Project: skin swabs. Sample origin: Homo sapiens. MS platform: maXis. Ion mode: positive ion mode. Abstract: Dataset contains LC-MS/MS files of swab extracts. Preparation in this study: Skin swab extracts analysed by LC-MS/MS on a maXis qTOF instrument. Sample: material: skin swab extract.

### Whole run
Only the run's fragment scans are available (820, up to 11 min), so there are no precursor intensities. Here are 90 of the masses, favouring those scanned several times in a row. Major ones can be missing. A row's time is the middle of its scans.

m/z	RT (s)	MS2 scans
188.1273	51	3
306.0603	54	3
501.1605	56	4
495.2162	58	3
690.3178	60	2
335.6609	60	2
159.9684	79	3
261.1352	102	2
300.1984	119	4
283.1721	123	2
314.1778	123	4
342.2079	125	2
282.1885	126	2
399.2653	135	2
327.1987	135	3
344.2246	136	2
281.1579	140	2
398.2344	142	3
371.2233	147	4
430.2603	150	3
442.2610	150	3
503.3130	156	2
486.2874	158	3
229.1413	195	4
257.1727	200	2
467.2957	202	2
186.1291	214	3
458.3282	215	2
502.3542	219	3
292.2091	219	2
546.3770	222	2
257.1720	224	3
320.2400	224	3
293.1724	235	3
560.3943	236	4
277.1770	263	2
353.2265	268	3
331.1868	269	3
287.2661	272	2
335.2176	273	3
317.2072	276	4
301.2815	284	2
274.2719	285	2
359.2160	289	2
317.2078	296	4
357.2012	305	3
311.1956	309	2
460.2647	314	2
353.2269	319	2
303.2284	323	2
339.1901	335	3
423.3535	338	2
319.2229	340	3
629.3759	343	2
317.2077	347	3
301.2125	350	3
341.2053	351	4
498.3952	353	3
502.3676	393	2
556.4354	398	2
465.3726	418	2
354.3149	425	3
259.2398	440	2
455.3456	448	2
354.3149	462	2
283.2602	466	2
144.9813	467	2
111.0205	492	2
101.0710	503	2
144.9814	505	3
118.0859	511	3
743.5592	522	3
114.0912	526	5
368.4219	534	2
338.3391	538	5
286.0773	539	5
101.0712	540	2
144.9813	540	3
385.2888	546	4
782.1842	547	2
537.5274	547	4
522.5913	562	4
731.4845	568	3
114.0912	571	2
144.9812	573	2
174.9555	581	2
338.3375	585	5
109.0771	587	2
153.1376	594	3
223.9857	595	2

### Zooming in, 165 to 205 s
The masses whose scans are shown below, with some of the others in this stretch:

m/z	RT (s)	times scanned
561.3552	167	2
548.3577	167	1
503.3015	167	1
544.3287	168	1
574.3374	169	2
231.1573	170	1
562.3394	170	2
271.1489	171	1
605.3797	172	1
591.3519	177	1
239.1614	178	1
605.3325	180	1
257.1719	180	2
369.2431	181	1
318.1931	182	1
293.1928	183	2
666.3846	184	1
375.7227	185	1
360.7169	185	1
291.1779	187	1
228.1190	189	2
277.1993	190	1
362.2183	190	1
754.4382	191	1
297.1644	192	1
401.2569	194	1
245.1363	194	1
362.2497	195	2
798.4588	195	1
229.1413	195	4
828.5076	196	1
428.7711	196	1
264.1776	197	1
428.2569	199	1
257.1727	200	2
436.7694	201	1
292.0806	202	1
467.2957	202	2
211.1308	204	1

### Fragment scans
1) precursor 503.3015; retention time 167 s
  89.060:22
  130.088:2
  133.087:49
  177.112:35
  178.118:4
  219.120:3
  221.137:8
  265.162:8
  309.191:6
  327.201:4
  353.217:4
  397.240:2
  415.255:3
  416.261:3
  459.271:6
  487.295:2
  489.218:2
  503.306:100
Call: Formula C22H46O12, ion [M+H]+. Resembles undecaethylene glycol (OCCOCCOCCOCCOCCOCCOCCOCCOCCOCCOCCO) but not peak for peak; possibly an isomer. Compound class: Organic oxygen compounds / Organooxygen compounds.
Fragment ions: m/z 89.060 C4H9O2+ | m/z 133.087 C6H13O3+ | m/z 177.112 C8H17O4+ | m/z 221.137 C10H21O5+ | m/z 265.162 C12H25O6+ | m/z 327.201 C14H31O8+ (loss of C8H16O4) | m/z 503.306 C22H47O12+ (precursor)

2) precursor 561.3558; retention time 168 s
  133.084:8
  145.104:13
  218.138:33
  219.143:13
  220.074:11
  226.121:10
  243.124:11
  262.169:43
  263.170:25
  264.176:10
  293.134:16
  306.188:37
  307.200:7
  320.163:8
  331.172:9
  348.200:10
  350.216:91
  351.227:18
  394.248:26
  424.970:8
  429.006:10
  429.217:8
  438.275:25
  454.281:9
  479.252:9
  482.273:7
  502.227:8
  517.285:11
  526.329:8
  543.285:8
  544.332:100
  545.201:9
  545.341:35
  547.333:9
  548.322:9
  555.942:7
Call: Ion formula probably C24H53N2O12+.
Structure candidates for C24H49NO12 [M+NH4]+, most likely first: CC(=O)NCCOCCOCCOCCOCCOCCOCCOCCOCCOCCOCCO (in silico): 0.12 | CC(=O)N(CCOCCOCCOCCOCCO)CCOCCOCCOCCOCCOCCO (in silico): 0.04 | something else: 0.84
Fragment ions: m/z 133.084 C6H13O3+ | m/z 218.138 C10H20NO4+ | m/z 220.074 C15H10NO+ | m/z 226.121 C15H16NO+ | m/z 243.124 C12H19O5+ | m/z 307.200 C17H27N2O3+ | m/z 331.172 C11H27N2O9+ | m/z 544.332 C24H50NO12+ (loss of NH3)

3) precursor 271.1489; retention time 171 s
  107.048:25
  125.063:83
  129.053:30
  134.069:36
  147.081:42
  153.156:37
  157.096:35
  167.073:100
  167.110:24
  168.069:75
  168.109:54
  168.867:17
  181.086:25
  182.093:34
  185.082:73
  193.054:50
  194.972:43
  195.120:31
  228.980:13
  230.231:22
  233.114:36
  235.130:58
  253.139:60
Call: Mass differences fit H2O to 253.139, 2 H2O to 235.130.

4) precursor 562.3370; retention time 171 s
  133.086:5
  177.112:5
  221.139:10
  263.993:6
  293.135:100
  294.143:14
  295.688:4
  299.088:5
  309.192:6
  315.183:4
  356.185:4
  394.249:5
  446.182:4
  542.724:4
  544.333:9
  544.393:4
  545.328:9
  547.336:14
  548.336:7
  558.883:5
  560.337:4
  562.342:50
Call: Tentative formulas, best first: C31H48NO8+, score 0.10.

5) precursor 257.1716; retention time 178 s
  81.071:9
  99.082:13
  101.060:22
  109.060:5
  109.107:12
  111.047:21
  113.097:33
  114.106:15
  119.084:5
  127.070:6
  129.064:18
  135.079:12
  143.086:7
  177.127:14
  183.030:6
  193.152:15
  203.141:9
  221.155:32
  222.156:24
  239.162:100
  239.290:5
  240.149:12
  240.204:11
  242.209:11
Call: Mass differences fit H2O to 239.162. Tentative formulas, best first: C14H25O4+, score 0.69. If right, neutral C14H24O4, [M+H]+. If C14H25O4+: assigned ions: 239.162 C14H23O3+, 221.155 C14H21O2+, 203.141 C14H19O+, 177.127 C12H17O+, 143.086 C11H11+, 135.079 C9H11O+, 119.084 C9H11+, 113.097 C7H13O+, 101.060 C5H9O2+, 99.082 C6H11O+, 81.071 C6H9+.

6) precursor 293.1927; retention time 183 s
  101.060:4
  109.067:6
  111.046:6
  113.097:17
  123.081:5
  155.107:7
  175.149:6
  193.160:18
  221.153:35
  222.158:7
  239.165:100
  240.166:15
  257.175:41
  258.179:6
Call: Tentative formulas, best first: C14H29O6+, score 0.31.

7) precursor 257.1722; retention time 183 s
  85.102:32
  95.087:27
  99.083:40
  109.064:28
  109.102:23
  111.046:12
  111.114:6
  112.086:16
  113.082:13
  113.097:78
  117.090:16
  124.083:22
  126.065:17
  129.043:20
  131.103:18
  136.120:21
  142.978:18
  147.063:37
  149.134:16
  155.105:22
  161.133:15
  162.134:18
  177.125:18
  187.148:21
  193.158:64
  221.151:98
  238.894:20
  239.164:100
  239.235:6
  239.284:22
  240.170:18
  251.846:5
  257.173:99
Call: Mass differences fit 2 H2O to 221.151, CH2O2 + H2O to 193.158. Tentative formulas, best first: C14H25O4+, score 0.83; C12H26NaO4+, score 0.11. If right, neutral C14H24O4, [M+H]+. If C14H25O4+: fragments: 239.164 C14H23O3+, 221.151 C14H21O2+, 193.158 C13H21O+, 161.133 C12H17+, 155.105 C9H15O2+, 147.063 C6H11O4+, 117.090 C6H13O2+, 113.097 C7H13O+, 109.102 C8H13+, 109.064 C7H9O+, 95.087 C7H11+, 85.102 C6H13+.

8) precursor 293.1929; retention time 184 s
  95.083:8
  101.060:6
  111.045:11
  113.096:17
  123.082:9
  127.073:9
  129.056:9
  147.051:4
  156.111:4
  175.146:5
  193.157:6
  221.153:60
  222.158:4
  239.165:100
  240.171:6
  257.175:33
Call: Fragments with one fitting formula: 123.082 C8H11O+. Tentative formulas, best first: C14H29O6+, score 0.19.

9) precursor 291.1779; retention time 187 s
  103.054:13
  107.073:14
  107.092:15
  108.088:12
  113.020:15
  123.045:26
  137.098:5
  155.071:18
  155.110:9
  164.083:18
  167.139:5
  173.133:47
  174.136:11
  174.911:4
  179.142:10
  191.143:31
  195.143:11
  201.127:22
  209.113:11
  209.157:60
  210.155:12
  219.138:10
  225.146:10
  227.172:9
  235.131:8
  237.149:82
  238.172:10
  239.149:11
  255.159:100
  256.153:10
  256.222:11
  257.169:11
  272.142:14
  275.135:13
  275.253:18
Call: Mass differences fit 3 H2O to 237.149. Fragments with one fitting formula: 137.098 C9H13O+.

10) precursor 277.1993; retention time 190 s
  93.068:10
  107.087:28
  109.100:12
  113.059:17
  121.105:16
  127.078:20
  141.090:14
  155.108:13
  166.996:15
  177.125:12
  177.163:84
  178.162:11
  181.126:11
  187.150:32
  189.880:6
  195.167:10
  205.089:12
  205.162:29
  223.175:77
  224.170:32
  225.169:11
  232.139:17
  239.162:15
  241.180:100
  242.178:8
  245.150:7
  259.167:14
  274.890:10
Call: Mass differences fit 2 H2O to 241.180, C2H7N to 232.139. Fragments with one fitting formula: 107.087 C8H11+.

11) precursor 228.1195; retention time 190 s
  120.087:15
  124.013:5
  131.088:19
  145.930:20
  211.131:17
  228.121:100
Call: Ion formula probably C9H19NNaO4+. This ion alone may not settle the call.

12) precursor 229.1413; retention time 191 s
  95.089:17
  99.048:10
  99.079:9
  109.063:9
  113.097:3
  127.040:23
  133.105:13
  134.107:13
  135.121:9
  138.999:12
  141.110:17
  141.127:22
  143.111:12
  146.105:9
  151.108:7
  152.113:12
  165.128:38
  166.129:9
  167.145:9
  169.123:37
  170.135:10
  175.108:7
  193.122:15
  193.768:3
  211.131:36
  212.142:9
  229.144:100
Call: Mass differences fit H2O to 211.131, 2 H2O to 193.122, 3 H2O to 175.108. Tentative formulas, best first: C12H21O4+, score 0.83. If right, neutral C12H20O4, [M+H]+. If C12H21O4+: assigned product ions: 211.131 C12H19O3+, 193.122 C12H17O2+, 169.123 C10H17O2+, 167.145 C11H19O+, 165.128 C11H17O+, 141.127 C9H17O+, 127.040 C6H7O3+, 113.097 C7H13O+, 99.079 C6H11O+.

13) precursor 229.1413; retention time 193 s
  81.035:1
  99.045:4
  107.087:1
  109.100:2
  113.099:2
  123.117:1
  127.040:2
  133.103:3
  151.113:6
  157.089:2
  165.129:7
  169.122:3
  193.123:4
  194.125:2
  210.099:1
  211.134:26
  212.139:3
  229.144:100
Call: Ion formula probably C12H21O4+.
Fragment ions: m/z 81.035 C5H5O+ (loss of C7H16O3) | m/z 99.045 C5H7O2+ (loss of C7H14O2) | m/z 107.087 C8H11+ (loss of C4H10O4) | m/z 109.100 C8H13+ (loss of C4H8O4) | m/z 123.117 C9H15+ (loss of C3H6O4) | m/z 127.040 C6H7O3+ (loss of C6H14O) | m/z 151.113 C10H15O+ (loss of C2H6O3) | m/z 165.129 C11H17O+ (loss of CH2O2 + H2O) | m/z 169.122 C10H17O2+ (loss of C2H4O2) | m/z 193.123 C12H17O2+ (loss of 2 H2O) | m/z 211.134 C12H19O3+ (loss of H2O) | m/z 229.144 C12H21O4+ (precursor)

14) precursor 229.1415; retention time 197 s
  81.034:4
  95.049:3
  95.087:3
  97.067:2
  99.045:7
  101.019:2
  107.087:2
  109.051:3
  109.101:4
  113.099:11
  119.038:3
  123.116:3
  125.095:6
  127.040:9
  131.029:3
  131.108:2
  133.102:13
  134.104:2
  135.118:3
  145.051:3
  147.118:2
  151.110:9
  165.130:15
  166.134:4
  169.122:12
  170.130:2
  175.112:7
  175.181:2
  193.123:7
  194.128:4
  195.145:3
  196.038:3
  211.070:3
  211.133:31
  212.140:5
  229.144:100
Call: Ion formula probably C12H21O4+.
Fragment ions: m/z 81.034 C5H5O+ (loss of C7H16O3) | m/z 95.049 C6H7O+ (loss of C6H14O3) | m/z 97.067 C6H9O+ (loss of C6H12O3) | m/z 99.045 C5H7O2+ (loss of C7H14O2) | m/z 107.087 C8H11+ (loss of C4H10O4) | m/z 109.101 C8H13+ (loss of C4H8O4) | m/z 123.116 C9H15+ (loss of C3H6O4) | m/z 125.095 C8H13O+ (loss of C4H8O3) | m/z 127.040 C6H7O3+ (loss of C6H14O) | m/z 131.108 C7H15O2+ (loss of C5H6O2) | m/z 133.102 C10H13+ | m/z 135.118 C10H15+ (loss of C2H6O4) | m/z 145.051 C6H9O4+ (loss of C6H12) | m/z 147.118 C11H15+ | m/z 151.110 C10H15O+ (loss of C2H6O3) | m/z 169.122 C10H17O2+ (loss of C2H4O2) | m/z 175.112 C12H15O+ (loss of 3 H2O) | m/z 193.123 C12H17O2+ (loss of 2 H2O) | m/z 211.133 C12H19O3+ (loss of H2O) | m/z 229.144 C12H21O4+ (precursor)

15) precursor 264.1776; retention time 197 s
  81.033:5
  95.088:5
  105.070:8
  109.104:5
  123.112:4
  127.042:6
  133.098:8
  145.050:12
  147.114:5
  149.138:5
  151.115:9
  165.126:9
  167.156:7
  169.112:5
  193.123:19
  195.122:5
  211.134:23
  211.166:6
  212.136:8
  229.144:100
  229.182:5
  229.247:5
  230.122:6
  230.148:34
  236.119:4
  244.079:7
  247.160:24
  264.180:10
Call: Fragments with one fitting formula: 149.138 C5H17N4O+. Tentative formulas, best first: C12H26NO5+, score 0.17.

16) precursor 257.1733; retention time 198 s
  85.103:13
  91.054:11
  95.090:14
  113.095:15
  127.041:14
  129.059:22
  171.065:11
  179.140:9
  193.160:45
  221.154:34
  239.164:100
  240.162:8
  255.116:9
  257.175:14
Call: Ion formula probably C14H25O4+.
Fragment ions: m/z 91.054 C7H7+ | m/z 113.095 C7H13O+ (loss of C7H12O3) | m/z 171.065 C8H11O4+ (loss of C6H14) | m/z 193.160 C13H21O+ (loss of CH2O2 + H2O) | m/z 221.154 C14H21O2+ (loss of 2 H2O) | m/z 239.164 C14H23O3+ (loss of H2O) | m/z 257.175 C14H25O4+ (precursor)

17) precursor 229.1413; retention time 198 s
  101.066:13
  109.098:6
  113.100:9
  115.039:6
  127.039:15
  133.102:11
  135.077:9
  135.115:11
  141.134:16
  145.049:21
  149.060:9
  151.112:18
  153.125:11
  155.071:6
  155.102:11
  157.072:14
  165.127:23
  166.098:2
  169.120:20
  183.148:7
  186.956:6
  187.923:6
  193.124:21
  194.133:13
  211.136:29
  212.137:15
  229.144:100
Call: Mass differences fit C2H4O2 to 169.120, CH2O2 + H2O to 165.127.

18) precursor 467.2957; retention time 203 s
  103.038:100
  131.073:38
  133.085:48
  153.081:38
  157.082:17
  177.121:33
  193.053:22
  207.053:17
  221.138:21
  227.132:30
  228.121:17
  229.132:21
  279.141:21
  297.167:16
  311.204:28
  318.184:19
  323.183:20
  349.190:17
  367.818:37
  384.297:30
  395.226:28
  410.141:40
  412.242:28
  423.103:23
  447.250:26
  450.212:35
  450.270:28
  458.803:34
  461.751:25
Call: Mass differences fit NH3 to 450.270. Fragments with one fitting formula: 103.038 C4H7O3+.

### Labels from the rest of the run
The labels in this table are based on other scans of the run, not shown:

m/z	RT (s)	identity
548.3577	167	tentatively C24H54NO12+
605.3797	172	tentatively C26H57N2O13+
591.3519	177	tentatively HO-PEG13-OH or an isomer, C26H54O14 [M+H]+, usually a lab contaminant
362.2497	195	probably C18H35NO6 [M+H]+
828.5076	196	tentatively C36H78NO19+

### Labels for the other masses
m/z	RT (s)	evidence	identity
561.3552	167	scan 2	tentatively C24H53N2O12+
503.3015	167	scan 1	tentatively undecaethylene glycol or an isomer, C22H46O12 [M+H]+, usually a lab contaminant
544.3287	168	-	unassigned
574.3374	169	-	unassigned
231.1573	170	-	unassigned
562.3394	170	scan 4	unassigned
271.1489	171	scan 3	unassigned
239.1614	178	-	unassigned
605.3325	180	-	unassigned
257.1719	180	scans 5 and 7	unassigned
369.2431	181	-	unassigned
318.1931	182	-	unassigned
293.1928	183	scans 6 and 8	unassigned
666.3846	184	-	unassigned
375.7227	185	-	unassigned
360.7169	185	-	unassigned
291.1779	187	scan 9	unassigned
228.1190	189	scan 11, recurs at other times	tentatively C9H19NNaO4+ (perhaps background, or a peak's tail)
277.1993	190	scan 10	unassigned
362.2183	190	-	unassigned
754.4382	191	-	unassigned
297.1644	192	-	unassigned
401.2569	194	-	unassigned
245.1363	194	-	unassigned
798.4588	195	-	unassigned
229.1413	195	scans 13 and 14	tentatively C12H21O4+
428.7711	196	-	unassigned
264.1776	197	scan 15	unassigned
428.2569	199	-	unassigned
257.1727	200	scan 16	tentatively C14H25O4+
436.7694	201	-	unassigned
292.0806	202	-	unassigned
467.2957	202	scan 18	unassigned
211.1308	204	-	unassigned